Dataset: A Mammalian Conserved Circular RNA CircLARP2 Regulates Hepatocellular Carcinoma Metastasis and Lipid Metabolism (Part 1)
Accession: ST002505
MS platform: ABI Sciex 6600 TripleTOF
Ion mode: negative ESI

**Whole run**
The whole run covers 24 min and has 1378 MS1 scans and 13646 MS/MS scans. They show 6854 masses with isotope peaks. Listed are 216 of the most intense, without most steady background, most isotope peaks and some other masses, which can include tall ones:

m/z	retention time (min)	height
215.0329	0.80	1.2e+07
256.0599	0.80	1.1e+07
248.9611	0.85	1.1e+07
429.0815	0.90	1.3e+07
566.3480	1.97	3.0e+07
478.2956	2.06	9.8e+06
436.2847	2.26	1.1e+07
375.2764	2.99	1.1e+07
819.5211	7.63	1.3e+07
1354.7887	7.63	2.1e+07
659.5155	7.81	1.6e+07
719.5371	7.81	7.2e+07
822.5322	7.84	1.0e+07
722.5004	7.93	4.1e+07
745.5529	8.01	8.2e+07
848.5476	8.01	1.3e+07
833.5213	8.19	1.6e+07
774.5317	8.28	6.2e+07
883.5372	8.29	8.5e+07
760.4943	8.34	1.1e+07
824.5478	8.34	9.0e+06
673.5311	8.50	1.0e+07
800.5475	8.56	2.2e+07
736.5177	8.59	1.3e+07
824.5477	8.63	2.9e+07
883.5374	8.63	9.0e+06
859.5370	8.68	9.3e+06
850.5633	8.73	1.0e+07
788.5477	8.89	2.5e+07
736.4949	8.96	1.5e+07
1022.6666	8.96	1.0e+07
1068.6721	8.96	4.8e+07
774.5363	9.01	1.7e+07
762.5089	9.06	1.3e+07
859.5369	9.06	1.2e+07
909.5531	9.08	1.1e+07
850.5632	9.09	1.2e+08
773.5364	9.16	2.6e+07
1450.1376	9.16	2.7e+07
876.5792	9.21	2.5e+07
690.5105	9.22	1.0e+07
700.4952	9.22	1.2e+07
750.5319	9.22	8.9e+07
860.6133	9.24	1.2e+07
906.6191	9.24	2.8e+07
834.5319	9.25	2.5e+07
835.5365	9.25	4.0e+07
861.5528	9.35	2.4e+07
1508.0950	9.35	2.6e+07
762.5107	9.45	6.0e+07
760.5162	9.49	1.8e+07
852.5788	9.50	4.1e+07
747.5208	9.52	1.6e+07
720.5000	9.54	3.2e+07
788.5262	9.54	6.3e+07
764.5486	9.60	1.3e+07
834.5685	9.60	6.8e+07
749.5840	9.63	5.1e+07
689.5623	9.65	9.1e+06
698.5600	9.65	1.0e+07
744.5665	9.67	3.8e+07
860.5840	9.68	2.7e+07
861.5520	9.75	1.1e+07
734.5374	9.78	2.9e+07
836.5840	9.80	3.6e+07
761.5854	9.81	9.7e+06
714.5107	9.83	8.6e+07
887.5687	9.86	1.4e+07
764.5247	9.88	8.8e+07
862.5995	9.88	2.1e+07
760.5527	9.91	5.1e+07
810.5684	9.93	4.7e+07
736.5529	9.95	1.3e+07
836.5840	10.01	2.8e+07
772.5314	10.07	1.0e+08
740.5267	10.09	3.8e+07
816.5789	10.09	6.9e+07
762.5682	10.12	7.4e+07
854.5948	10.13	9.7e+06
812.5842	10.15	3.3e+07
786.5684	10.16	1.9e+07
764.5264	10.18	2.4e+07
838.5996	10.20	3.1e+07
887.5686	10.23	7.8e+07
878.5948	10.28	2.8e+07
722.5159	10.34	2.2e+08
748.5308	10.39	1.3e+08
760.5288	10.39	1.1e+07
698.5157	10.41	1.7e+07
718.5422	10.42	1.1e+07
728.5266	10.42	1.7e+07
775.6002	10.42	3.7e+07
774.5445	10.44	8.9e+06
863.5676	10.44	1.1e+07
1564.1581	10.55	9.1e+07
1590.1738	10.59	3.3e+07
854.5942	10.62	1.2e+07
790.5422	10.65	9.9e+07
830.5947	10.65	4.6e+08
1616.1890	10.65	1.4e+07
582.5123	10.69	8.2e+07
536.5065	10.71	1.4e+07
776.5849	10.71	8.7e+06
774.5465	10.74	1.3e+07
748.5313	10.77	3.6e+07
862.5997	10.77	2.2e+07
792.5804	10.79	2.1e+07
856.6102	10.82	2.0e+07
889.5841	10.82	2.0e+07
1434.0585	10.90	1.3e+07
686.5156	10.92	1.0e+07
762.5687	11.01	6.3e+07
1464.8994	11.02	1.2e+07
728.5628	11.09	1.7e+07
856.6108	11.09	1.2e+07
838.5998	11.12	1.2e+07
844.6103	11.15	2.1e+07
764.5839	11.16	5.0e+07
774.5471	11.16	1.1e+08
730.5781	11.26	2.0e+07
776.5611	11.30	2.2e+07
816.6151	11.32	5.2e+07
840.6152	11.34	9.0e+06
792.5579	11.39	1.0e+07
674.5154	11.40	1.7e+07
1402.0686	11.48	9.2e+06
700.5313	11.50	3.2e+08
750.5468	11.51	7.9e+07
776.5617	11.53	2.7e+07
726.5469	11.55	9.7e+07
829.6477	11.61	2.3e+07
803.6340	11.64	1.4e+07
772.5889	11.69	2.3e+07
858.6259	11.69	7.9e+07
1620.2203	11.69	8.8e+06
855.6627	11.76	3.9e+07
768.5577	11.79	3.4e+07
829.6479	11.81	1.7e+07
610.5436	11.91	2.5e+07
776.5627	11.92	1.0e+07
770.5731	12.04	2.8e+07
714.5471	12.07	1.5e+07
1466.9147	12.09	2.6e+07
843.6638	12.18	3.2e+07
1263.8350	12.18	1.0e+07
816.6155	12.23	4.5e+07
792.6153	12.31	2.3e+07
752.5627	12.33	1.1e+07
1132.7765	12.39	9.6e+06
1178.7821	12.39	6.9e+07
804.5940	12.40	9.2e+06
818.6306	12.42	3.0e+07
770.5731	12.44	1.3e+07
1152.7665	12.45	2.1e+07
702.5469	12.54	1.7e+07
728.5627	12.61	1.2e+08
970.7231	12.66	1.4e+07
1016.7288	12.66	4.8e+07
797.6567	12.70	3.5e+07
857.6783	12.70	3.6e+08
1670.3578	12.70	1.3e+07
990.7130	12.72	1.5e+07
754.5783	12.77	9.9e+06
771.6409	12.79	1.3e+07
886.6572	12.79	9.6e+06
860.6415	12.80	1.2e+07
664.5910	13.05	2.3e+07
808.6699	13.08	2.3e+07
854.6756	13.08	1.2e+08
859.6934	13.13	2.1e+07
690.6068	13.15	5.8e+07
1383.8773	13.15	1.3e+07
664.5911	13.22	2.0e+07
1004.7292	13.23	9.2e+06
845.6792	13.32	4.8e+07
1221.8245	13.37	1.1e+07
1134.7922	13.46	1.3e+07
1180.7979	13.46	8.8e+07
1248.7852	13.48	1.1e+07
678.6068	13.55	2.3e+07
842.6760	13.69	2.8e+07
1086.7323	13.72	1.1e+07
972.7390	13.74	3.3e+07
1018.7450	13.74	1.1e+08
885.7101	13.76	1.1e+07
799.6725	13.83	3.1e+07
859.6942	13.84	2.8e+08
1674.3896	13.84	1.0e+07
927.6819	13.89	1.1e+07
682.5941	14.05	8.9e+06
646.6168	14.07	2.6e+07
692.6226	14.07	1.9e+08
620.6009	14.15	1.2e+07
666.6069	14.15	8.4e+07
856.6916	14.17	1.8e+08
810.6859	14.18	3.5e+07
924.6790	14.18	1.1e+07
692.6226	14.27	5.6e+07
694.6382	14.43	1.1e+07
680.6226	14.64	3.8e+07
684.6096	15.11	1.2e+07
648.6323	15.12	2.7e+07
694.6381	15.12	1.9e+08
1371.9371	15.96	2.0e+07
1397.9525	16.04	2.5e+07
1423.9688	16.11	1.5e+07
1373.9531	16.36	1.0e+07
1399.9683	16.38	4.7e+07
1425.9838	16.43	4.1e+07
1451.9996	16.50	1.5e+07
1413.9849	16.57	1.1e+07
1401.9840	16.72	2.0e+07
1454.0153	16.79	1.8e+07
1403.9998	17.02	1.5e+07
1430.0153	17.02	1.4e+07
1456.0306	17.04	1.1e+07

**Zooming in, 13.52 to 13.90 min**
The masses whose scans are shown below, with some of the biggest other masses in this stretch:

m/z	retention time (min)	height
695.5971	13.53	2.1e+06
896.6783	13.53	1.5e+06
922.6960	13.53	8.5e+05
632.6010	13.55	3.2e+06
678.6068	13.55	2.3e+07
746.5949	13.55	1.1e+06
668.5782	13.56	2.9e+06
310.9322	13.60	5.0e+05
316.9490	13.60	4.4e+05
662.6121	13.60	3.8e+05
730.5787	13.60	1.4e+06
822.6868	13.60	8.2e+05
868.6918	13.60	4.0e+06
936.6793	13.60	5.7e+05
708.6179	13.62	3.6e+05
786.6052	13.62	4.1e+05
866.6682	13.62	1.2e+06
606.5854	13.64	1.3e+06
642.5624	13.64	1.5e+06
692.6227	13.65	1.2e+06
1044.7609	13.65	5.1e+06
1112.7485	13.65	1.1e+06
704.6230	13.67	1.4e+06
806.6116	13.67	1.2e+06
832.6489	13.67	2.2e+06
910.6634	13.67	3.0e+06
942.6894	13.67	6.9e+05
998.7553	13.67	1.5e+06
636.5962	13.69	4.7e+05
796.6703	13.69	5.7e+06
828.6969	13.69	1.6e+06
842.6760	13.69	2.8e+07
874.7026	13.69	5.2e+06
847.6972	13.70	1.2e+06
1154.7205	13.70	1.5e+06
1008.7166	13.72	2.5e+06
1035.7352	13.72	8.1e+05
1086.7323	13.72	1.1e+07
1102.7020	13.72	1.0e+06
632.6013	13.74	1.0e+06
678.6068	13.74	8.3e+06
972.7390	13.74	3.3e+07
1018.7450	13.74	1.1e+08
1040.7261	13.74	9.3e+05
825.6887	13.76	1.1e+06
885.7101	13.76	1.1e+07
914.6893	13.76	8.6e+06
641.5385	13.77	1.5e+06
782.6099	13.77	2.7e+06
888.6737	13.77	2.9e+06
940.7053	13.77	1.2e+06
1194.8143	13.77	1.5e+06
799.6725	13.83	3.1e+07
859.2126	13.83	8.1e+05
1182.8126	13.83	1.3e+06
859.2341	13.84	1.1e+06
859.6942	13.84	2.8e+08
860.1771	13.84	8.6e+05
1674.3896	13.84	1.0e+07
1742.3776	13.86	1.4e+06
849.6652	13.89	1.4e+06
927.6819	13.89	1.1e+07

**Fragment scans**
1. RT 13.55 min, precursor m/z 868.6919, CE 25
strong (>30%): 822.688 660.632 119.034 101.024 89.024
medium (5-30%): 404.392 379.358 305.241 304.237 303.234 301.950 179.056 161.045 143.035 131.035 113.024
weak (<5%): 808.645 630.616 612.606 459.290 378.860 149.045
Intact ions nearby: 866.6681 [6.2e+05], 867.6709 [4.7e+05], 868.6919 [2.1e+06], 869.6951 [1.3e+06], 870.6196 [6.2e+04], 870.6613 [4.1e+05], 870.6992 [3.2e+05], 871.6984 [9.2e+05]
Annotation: Ion formula C50H94NO10-; adduct and structure open.

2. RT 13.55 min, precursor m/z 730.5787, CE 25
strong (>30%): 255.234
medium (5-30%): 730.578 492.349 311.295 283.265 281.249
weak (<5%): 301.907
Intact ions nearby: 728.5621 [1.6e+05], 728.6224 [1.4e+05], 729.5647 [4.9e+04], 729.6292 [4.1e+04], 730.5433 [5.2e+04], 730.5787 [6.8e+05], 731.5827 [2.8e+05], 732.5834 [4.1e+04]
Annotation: Ion C41H81NO7P-, likely [M-H]- of C41H82NO7P; structure open. (p = 0.93).
Assigned peaks: 730.578 precursor | 283.265 C18H35O2- | 281.249 C18H33O2- | 255.234 C16H31O2-

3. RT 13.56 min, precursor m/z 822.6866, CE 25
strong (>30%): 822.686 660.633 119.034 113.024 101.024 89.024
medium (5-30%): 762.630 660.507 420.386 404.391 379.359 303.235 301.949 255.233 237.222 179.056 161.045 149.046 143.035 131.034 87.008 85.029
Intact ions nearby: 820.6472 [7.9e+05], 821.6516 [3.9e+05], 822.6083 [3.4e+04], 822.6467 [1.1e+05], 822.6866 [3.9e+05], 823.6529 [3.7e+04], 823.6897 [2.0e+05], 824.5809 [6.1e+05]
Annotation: Elutes with scan 1, and the two masses fit one molecule, C49H93NO8, as [M+HCOO]- there and [M-H]- here. Lipid HexCer 43:2;O2 (C49H93NO8, [M-H]-); chains and positions are not fixed.

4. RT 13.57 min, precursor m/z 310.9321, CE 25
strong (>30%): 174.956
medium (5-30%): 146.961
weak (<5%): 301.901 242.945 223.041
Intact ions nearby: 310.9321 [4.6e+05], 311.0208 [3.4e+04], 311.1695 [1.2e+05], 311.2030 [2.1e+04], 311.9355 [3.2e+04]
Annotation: Reads as inorganic or metal-containing ion. (p = 0.80)

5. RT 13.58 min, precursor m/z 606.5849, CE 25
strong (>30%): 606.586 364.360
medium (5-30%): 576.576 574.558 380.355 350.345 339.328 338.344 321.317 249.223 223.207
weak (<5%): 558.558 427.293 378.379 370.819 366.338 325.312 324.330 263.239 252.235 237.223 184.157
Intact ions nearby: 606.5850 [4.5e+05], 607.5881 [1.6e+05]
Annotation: Ion formula C39H76NO3-; adduct and structure open. (p = 1.00).
Assigned peaks: 606.586 precursor | 576.576 C38H74NO2- loss of CH2O | 574.558 C38H72NO2- loss of CH4O | 380.355 C24H46NO2- | 366.338 C23H44NO2- | 364.360 C24H46NO- | 350.345 C23H44NO- | 339.328 C22H43O2- | 338.344 C22H44NO- | 325.312 C21H41O2- | 321.317 C22H41O- | 263.239 C18H31O- | 252.235 C16H30NO- | 249.223 C17H29O- | 237.223 C16H29O- | 223.207 C15H27O-

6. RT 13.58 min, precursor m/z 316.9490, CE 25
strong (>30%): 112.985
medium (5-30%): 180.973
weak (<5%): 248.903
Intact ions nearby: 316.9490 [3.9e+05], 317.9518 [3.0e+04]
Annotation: Reads as inorganic or metal-containing ion. (p = 0.80)

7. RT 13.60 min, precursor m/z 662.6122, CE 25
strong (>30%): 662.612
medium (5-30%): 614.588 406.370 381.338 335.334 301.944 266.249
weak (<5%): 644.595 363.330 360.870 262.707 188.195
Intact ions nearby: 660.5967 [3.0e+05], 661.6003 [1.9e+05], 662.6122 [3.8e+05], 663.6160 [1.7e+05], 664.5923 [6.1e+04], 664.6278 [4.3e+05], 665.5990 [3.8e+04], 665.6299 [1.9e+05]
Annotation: Ion C42H80NO4-, likely [M-H]- of C42H81NO4; structure open.

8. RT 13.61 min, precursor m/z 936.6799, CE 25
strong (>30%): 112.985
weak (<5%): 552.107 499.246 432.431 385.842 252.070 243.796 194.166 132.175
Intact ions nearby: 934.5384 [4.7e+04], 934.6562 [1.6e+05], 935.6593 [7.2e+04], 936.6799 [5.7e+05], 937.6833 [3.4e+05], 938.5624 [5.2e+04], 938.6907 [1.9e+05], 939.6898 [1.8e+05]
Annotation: Elutes with scan 3, and together they fit one molecule, C49H93NO8, as [M-H]- there and [M+CF3COO]- here. That would make the ion C51H93F3NO10-.

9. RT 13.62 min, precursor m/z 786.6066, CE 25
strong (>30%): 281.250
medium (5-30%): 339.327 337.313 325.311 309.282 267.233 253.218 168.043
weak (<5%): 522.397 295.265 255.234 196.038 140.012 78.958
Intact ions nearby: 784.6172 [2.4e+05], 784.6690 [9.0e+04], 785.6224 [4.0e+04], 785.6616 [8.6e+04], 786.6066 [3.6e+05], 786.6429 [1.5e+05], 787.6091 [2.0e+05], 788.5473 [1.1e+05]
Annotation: PE 39:1, C44H86NO8P, [M-H]-; phosphatidylethanolamine by its class-specific fragments.
Assigned peaks: 337.313 C22H41O2- | 325.311 C21H41O2- | 295.265 C19H35O2- | 281.250 C18H33O2- | 267.233 C17H31O2- | 253.218 C16H29O2- | 168.043 C4H11NO4P-

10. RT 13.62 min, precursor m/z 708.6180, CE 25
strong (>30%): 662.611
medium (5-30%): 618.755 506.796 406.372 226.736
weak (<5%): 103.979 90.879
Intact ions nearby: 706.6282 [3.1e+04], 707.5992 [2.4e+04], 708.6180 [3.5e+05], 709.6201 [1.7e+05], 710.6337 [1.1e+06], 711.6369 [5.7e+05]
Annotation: Comes out with scan 7, and together they fit one molecule, C42H81NO4, as [M-H]- there and [M+HCOO]- here. That would make the ion C43H82NO6-.
Assigned peaks: 662.611 C42H80NO4- loss of CH2O2

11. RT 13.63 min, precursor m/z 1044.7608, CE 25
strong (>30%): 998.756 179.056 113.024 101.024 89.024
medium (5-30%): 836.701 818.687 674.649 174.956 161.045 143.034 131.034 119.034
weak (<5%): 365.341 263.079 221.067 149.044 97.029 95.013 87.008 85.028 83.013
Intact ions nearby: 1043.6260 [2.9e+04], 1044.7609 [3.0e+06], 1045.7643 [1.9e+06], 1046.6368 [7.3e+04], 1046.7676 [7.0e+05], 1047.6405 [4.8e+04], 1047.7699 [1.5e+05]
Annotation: Ion formula C57H106NO15-; adduct and structure open.

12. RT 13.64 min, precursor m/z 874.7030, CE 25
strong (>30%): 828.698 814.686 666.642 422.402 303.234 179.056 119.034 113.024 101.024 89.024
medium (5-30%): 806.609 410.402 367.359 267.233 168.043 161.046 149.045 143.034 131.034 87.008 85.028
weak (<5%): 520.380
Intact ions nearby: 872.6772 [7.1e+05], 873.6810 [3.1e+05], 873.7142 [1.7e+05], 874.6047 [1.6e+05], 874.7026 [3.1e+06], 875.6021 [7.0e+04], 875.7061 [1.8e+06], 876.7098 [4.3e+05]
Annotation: Ion formula C49H96NO11-; adduct and structure open.

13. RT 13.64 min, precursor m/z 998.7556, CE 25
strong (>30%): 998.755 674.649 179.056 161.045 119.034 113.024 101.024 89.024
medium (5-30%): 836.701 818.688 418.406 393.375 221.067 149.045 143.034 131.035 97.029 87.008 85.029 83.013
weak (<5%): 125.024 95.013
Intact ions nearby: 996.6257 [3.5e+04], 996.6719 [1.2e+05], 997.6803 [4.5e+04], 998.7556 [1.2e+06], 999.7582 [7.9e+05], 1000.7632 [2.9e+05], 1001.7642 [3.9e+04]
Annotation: Comes out with scan 11, and together they fit one molecule, C56H105NO13, as [M+HCOO]- there and [M-H]- here. The ion is then C56H104NO13-.

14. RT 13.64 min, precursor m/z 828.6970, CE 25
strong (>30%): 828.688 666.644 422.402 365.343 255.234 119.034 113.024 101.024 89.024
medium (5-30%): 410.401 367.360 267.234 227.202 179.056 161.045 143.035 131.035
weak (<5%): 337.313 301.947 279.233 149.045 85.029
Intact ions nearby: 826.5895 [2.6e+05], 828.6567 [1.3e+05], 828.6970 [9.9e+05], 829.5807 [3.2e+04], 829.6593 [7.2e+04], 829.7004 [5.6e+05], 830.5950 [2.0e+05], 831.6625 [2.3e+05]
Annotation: Appears at about the same time as scan 12, and the two masses fit one molecule, C48H95NO9, as [M+HCOO]- there and [M-H]- here. The ion is then C48H94NO9-.

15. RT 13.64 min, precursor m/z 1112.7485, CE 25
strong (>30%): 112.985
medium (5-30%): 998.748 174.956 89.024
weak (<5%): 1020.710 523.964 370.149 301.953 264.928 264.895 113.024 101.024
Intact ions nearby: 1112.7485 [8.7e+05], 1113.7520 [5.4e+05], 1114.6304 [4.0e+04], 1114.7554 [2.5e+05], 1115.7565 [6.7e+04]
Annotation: Comes out with scan 11, and the two masses fit one molecule, C56H105NO13, as [M+HCOO]- there and [M+HCOO+HCOONa]- here. Going by this scan only: Likely the lipid Hex2Cer 44:2;O2 (C56H105NO13, [M+CF3COO]-). This ion alone may not settle the call. (p = 0.88).
Assigned peaks: 112.985 C2F3O2-

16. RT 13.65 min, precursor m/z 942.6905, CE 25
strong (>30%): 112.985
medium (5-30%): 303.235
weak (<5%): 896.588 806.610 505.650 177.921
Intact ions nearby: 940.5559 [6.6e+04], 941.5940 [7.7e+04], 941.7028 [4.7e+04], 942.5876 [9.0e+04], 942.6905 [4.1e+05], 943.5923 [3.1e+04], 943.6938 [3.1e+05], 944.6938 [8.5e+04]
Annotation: Comes out with scan 12, and together they fit one molecule, C48H95NO9, as [M+HCOO]- there and [M+HCOO+HCOONa]- here. From this scan alone: Best ion formula, uncertain: C50H95F3NO11-. This ion alone may not settle the call.

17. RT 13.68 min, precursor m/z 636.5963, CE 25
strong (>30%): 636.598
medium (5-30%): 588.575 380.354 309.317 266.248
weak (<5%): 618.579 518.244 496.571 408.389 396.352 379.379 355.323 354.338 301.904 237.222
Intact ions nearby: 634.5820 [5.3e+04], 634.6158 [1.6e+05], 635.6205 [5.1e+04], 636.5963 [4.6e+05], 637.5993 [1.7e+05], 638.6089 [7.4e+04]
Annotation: Tentatively the lipid Cer 40:1;O3 (C40H79NO4, [M-H]-).

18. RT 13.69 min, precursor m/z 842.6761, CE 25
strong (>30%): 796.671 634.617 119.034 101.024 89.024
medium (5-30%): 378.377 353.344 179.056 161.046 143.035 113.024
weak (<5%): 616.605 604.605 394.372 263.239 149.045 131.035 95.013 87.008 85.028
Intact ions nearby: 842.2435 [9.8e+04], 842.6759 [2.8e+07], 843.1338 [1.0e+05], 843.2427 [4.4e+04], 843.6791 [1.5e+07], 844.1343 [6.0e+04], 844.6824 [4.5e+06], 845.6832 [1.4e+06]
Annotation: Ion formula C48H92NO10-; adduct and structure open. (p = 0.99).
Assigned peaks: 796.671 C47H90NO8- loss of CH2O2 | 634.617 C41H80NO3- | 353.344 C23H45O2- | 179.056 C6H11O6- | 161.046 C6H9O5- | 143.035 C6H7O4- | 131.035 C5H7O4-

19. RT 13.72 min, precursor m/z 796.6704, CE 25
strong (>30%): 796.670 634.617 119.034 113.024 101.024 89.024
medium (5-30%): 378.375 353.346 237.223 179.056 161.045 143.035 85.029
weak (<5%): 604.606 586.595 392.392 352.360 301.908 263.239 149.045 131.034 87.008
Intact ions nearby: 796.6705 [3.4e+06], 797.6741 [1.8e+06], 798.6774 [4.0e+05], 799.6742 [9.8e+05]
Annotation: Comes out with scan 18, and the two masses fit one molecule, C47H91NO8, as [M+HCOO]- there and [M-H]- here. Likely the lipid HexCer 41:1;O2 (C47H91NO8, [M-H]-). This ion alone may not settle the call. (p = 0.88).
Assigned peaks: 796.670 precursor | 634.617 C41H80NO3- | 604.606 C40H78NO2- | 378.375 C25H48NO- | 352.360 C23H46NO- | 237.223 C16H29O- | 179.056 C6H11O6- | 143.035 C6H7O4- | 119.034 C4H7O4- | 85.029 C4H5O2-

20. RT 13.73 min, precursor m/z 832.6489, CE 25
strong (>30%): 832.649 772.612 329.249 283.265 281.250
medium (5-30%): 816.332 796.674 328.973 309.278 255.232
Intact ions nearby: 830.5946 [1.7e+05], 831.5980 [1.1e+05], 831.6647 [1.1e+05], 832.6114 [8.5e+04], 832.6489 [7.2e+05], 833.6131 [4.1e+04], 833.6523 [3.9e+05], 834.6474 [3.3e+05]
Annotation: Appears at about the same time as scan 19, and the two masses fit one molecule, C47H91NO8, as [M-H]- there and [M+Cl]- here. So this ion is probably C47H91ClNO8-.

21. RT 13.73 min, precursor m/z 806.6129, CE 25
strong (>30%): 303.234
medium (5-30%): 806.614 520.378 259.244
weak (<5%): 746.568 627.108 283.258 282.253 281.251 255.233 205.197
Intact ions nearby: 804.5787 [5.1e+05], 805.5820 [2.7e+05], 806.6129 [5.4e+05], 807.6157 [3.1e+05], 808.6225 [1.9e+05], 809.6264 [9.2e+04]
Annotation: Ion C47H85NO7P-, likely [M-H]- of C47H86NO7P; structure open. (p = 0.81). Class: Glycerophospholipids.
Assigned peaks: 806.614 precursor | 520.378 C27H55NO6P- | 303.234 C20H31O2- | 259.244 C19H31-

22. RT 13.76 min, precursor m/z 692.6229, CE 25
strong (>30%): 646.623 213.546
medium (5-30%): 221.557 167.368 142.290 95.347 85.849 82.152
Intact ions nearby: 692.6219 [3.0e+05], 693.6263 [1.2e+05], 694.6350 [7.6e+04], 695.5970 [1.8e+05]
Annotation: Ion formula C43H82NO5-; adduct and structure open. This scan alone may not settle the call. Some main peaks are unassigned, so the spectrum may be mixed.

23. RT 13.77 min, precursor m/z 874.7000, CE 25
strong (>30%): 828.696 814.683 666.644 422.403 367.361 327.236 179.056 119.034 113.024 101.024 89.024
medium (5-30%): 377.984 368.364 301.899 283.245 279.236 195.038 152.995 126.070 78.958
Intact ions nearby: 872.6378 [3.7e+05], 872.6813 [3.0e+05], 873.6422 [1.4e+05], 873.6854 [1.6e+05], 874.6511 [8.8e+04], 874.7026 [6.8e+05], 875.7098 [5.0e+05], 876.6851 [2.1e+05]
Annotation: Ion formula C49H96NO11-; adduct and structure open. (p = 0.92).
Assigned peaks: 828.696 C48H94NO9- loss of CH2O2 | 666.644 C42H84NO4- | 422.403 C27H52NO2- | 283.245 C21H31- | 179.056 C6H11O6- | 119.034 C4H7O4- | 89.024 C3H5O3-

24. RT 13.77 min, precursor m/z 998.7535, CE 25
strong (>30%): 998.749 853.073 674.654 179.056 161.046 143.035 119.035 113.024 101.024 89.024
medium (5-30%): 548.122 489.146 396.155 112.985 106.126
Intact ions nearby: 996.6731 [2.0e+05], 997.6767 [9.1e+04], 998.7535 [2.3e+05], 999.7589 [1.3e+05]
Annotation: Elutes with scan 15, and the two masses fit one molecule, C56H105NO13, as [M+CF3COO]- there and [M-H]- here. So this ion is probably C56H104NO13-.
Assigned peaks: 998.749 precursor | 161.046 C6H9O5- | 143.035 C6H7O4- | 119.035 C4H7O4- | 113.024 C5H5O3- | 101.024 C4H5O3- | 89.024 C3H5O3-

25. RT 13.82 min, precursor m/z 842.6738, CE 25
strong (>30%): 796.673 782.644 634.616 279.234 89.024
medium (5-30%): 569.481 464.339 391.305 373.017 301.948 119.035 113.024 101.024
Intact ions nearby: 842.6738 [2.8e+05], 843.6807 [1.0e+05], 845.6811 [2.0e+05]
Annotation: Comes out with scan 19, and together they fit one molecule, C47H91NO8, as [M-H]- there and [M+HCOO]- here. So this ion is probably C48H92NO10-.

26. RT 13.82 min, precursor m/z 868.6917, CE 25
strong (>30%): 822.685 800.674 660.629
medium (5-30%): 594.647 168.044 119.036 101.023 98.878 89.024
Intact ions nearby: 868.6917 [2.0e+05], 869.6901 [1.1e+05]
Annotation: This mass peaks at the same time as that of scan 3, and together they fit one molecule, C49H93NO8, as [M-H]- there and [M+HCOO]- here. The ion is then C50H94NO10-.

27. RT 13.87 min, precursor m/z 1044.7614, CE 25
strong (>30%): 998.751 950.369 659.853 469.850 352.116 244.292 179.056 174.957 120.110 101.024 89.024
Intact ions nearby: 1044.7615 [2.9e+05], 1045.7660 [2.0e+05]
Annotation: This mass peaks at the same time as that of scan 15, and the two masses fit one molecule, C56H105NO13, as [M+CF3COO]- there and [M+HCOO]- here. That would make the ion C57H106NO15-.

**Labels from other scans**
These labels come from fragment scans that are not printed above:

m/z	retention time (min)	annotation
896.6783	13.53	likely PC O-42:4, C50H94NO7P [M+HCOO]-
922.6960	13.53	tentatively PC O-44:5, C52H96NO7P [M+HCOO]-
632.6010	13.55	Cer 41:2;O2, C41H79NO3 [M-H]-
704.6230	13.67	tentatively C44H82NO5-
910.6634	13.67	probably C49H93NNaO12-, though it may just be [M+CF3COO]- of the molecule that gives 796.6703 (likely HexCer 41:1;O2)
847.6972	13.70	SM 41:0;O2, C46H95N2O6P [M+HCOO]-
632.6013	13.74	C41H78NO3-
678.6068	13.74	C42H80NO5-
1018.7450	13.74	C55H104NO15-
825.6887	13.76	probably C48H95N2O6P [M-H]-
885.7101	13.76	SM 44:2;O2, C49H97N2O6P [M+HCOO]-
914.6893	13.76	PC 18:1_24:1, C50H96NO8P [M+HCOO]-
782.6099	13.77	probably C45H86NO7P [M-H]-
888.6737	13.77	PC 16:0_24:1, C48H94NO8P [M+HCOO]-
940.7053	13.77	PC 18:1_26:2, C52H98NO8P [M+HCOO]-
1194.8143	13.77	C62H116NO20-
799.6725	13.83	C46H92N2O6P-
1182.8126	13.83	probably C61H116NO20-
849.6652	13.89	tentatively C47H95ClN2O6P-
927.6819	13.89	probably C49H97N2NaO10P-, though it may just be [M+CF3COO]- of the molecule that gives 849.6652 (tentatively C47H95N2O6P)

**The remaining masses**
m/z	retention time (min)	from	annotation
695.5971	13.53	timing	probably [M+NO3]- of the molecule that gives 632.6010 (Cer 41:2;O2)
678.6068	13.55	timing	probably [M+HCOO]- of the molecule that gives 632.6010 (Cer 41:2;O2)
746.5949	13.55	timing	probably [M+CF3COO]- of the molecule that gives 632.6010 (Cer 41:2;O2)
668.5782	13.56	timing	probably [M+Cl]- of the molecule that gives 632.6010 (Cer 41:2;O2)
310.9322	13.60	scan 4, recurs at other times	probably an inorganic or metal-containing ion (perhaps background, or a peak's tail)
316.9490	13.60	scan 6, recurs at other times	probably an inorganic or metal-containing ion (perhaps background, or a peak's tail)
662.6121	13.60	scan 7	probably C42H81NO4 [M-H]-
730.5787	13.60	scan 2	probably C41H82NO7P [M-H]-
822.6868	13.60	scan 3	likely HexCer 43:2;O2, C49H93NO8 [M-H]-
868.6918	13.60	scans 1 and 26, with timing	probably [M+HCOO]- of the molecule that gives 822.6868 (likely HexCer 43:2;O2)
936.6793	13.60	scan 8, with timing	probably [M+CF3COO]- of the molecule that gives 822.6868 (likely HexCer 43:2;O2)
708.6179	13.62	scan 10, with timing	probably [M+HCOO]- of the molecule that gives 662.6121 (C42H81NO4)
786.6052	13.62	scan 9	PE 39:1, C44H86NO8P [M-H]-
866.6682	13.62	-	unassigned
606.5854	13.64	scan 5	C39H76NO3-
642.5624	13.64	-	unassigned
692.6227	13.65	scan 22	probably C43H82NO5- (the spectrum may be mixed)
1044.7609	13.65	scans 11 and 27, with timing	probably [M+HCOO]- of the molecule that gives 1112.7485 (likely Hex2Cer 44:2;O2)
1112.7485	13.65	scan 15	likely Hex2Cer 44:2;O2, C56H105NO13 [M+CF3COO]-
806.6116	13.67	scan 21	probably C47H86NO7P [M-H]-
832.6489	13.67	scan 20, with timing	probably [M+Cl]- of the molecule that gives 796.6703 (likely HexCer 41:1;O2)
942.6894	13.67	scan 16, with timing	tentatively C50H95F3NO11-, though it may just be [M+HCOO+HCOONa]- of the molecule that gives 874.7026 (C48H95NO9)
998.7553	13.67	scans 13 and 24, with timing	probably [M-H]- of the molecule that gives 1112.7485 (likely Hex2Cer 44:2;O2)
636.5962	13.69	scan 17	tentatively Cer 40:1;O3, C40H79NO4 [M-H]-
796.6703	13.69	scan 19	likely HexCer 41:1;O2, C47H91NO8 [M-H]-
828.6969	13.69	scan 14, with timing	probably [M-H]- of the molecule that gives 874.7026 (C48H95NO9)
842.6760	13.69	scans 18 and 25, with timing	probably [M+HCOO]- of the molecule that gives 796.6703 (likely HexCer 41:1;O2)
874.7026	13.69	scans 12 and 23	probably C49H96NO11-, which with 828.6969 fits [M+HCOO]- of C48H95NO9
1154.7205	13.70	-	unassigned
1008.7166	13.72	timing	probably [M+Cl]- of the molecule that gives 1018.7450 (C54H103NO13)
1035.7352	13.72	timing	probably [M+NO3]- of the molecule that gives 1018.7450 (C54H103NO13)
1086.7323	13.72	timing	probably [M+HCOO+HCOONa]- of the molecule that gives 1018.7450 (C54H103NO13)
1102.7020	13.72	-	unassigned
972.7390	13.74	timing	probably [M-H]- of the molecule that gives 1018.7450 (C54H103NO13)
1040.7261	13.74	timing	probably [M-H+HCOONa]- of the molecule that gives 1018.7450 (C54H103NO13)
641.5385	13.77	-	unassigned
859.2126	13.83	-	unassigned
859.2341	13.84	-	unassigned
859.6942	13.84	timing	probably [M+HCOO]- of the molecule that gives 849.6652 (tentatively C47H95N2O6P)
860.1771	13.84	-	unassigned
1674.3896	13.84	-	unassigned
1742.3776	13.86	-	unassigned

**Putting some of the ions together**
- At 13.55 min, 5 masses probably come from one molecule, Cer 41:2;O2 (C41H79NO3): 632.6010 [M-H]-, 678.6068 [M+HCOO]-, 668.5782 [M+Cl]-, 695.5971 [M+NO3]- and 746.5949 [M+CF3COO]-.
- At 13.60 min, 3 masses probably come from one molecule, likely HexCer 43:2;O2 (C49H93NO8): 822.6868 [M-H]-, 868.6918 [M+HCOO]- and 936.6793 [M+CF3COO]-.
- At 13.60 min, 2 masses probably come from one molecule, C42H81NO4: 662.6121 [M-H]- and 708.6179 [M+HCOO]-.
- At 13.65 min, 3 masses probably come from one molecule, likely Hex2Cer 44:2;O2 (C56H105NO13): 1112.7485 [M+CF3COO]-, 998.7553 [M-H]- and 1044.7609 [M+HCOO]-.
- At 13.69 min, 3 masses probably come from one molecule, likely HexCer 41:1;O2 (C47H91NO8): 796.6703 [M-H]-, 842.6760 [M+HCOO]- and 832.6489 [M+Cl]-.
- At 13.69 min, 2 masses probably come from one molecule, C48H95NO9: 874.7026 [M+HCOO]- and 828.6969 [M-H]-.
- At 13.74 min, 6 masses probably come from one molecule, C54H103NO13: 1018.7450 [M+HCOO]-, 972.7390 [M-H]-, 1008.7166 [M+Cl]-, 1035.7352 [M+NO3]-, 1040.7261 [M-H+HCOONa]- and 1086.7323 [M+HCOO+HCOONa]-.
- At 13.89 min, 2 masses probably come from one molecule, C47H95N2O6P: 849.6652 [M+Cl]- and 859.6942 [M+HCOO]-.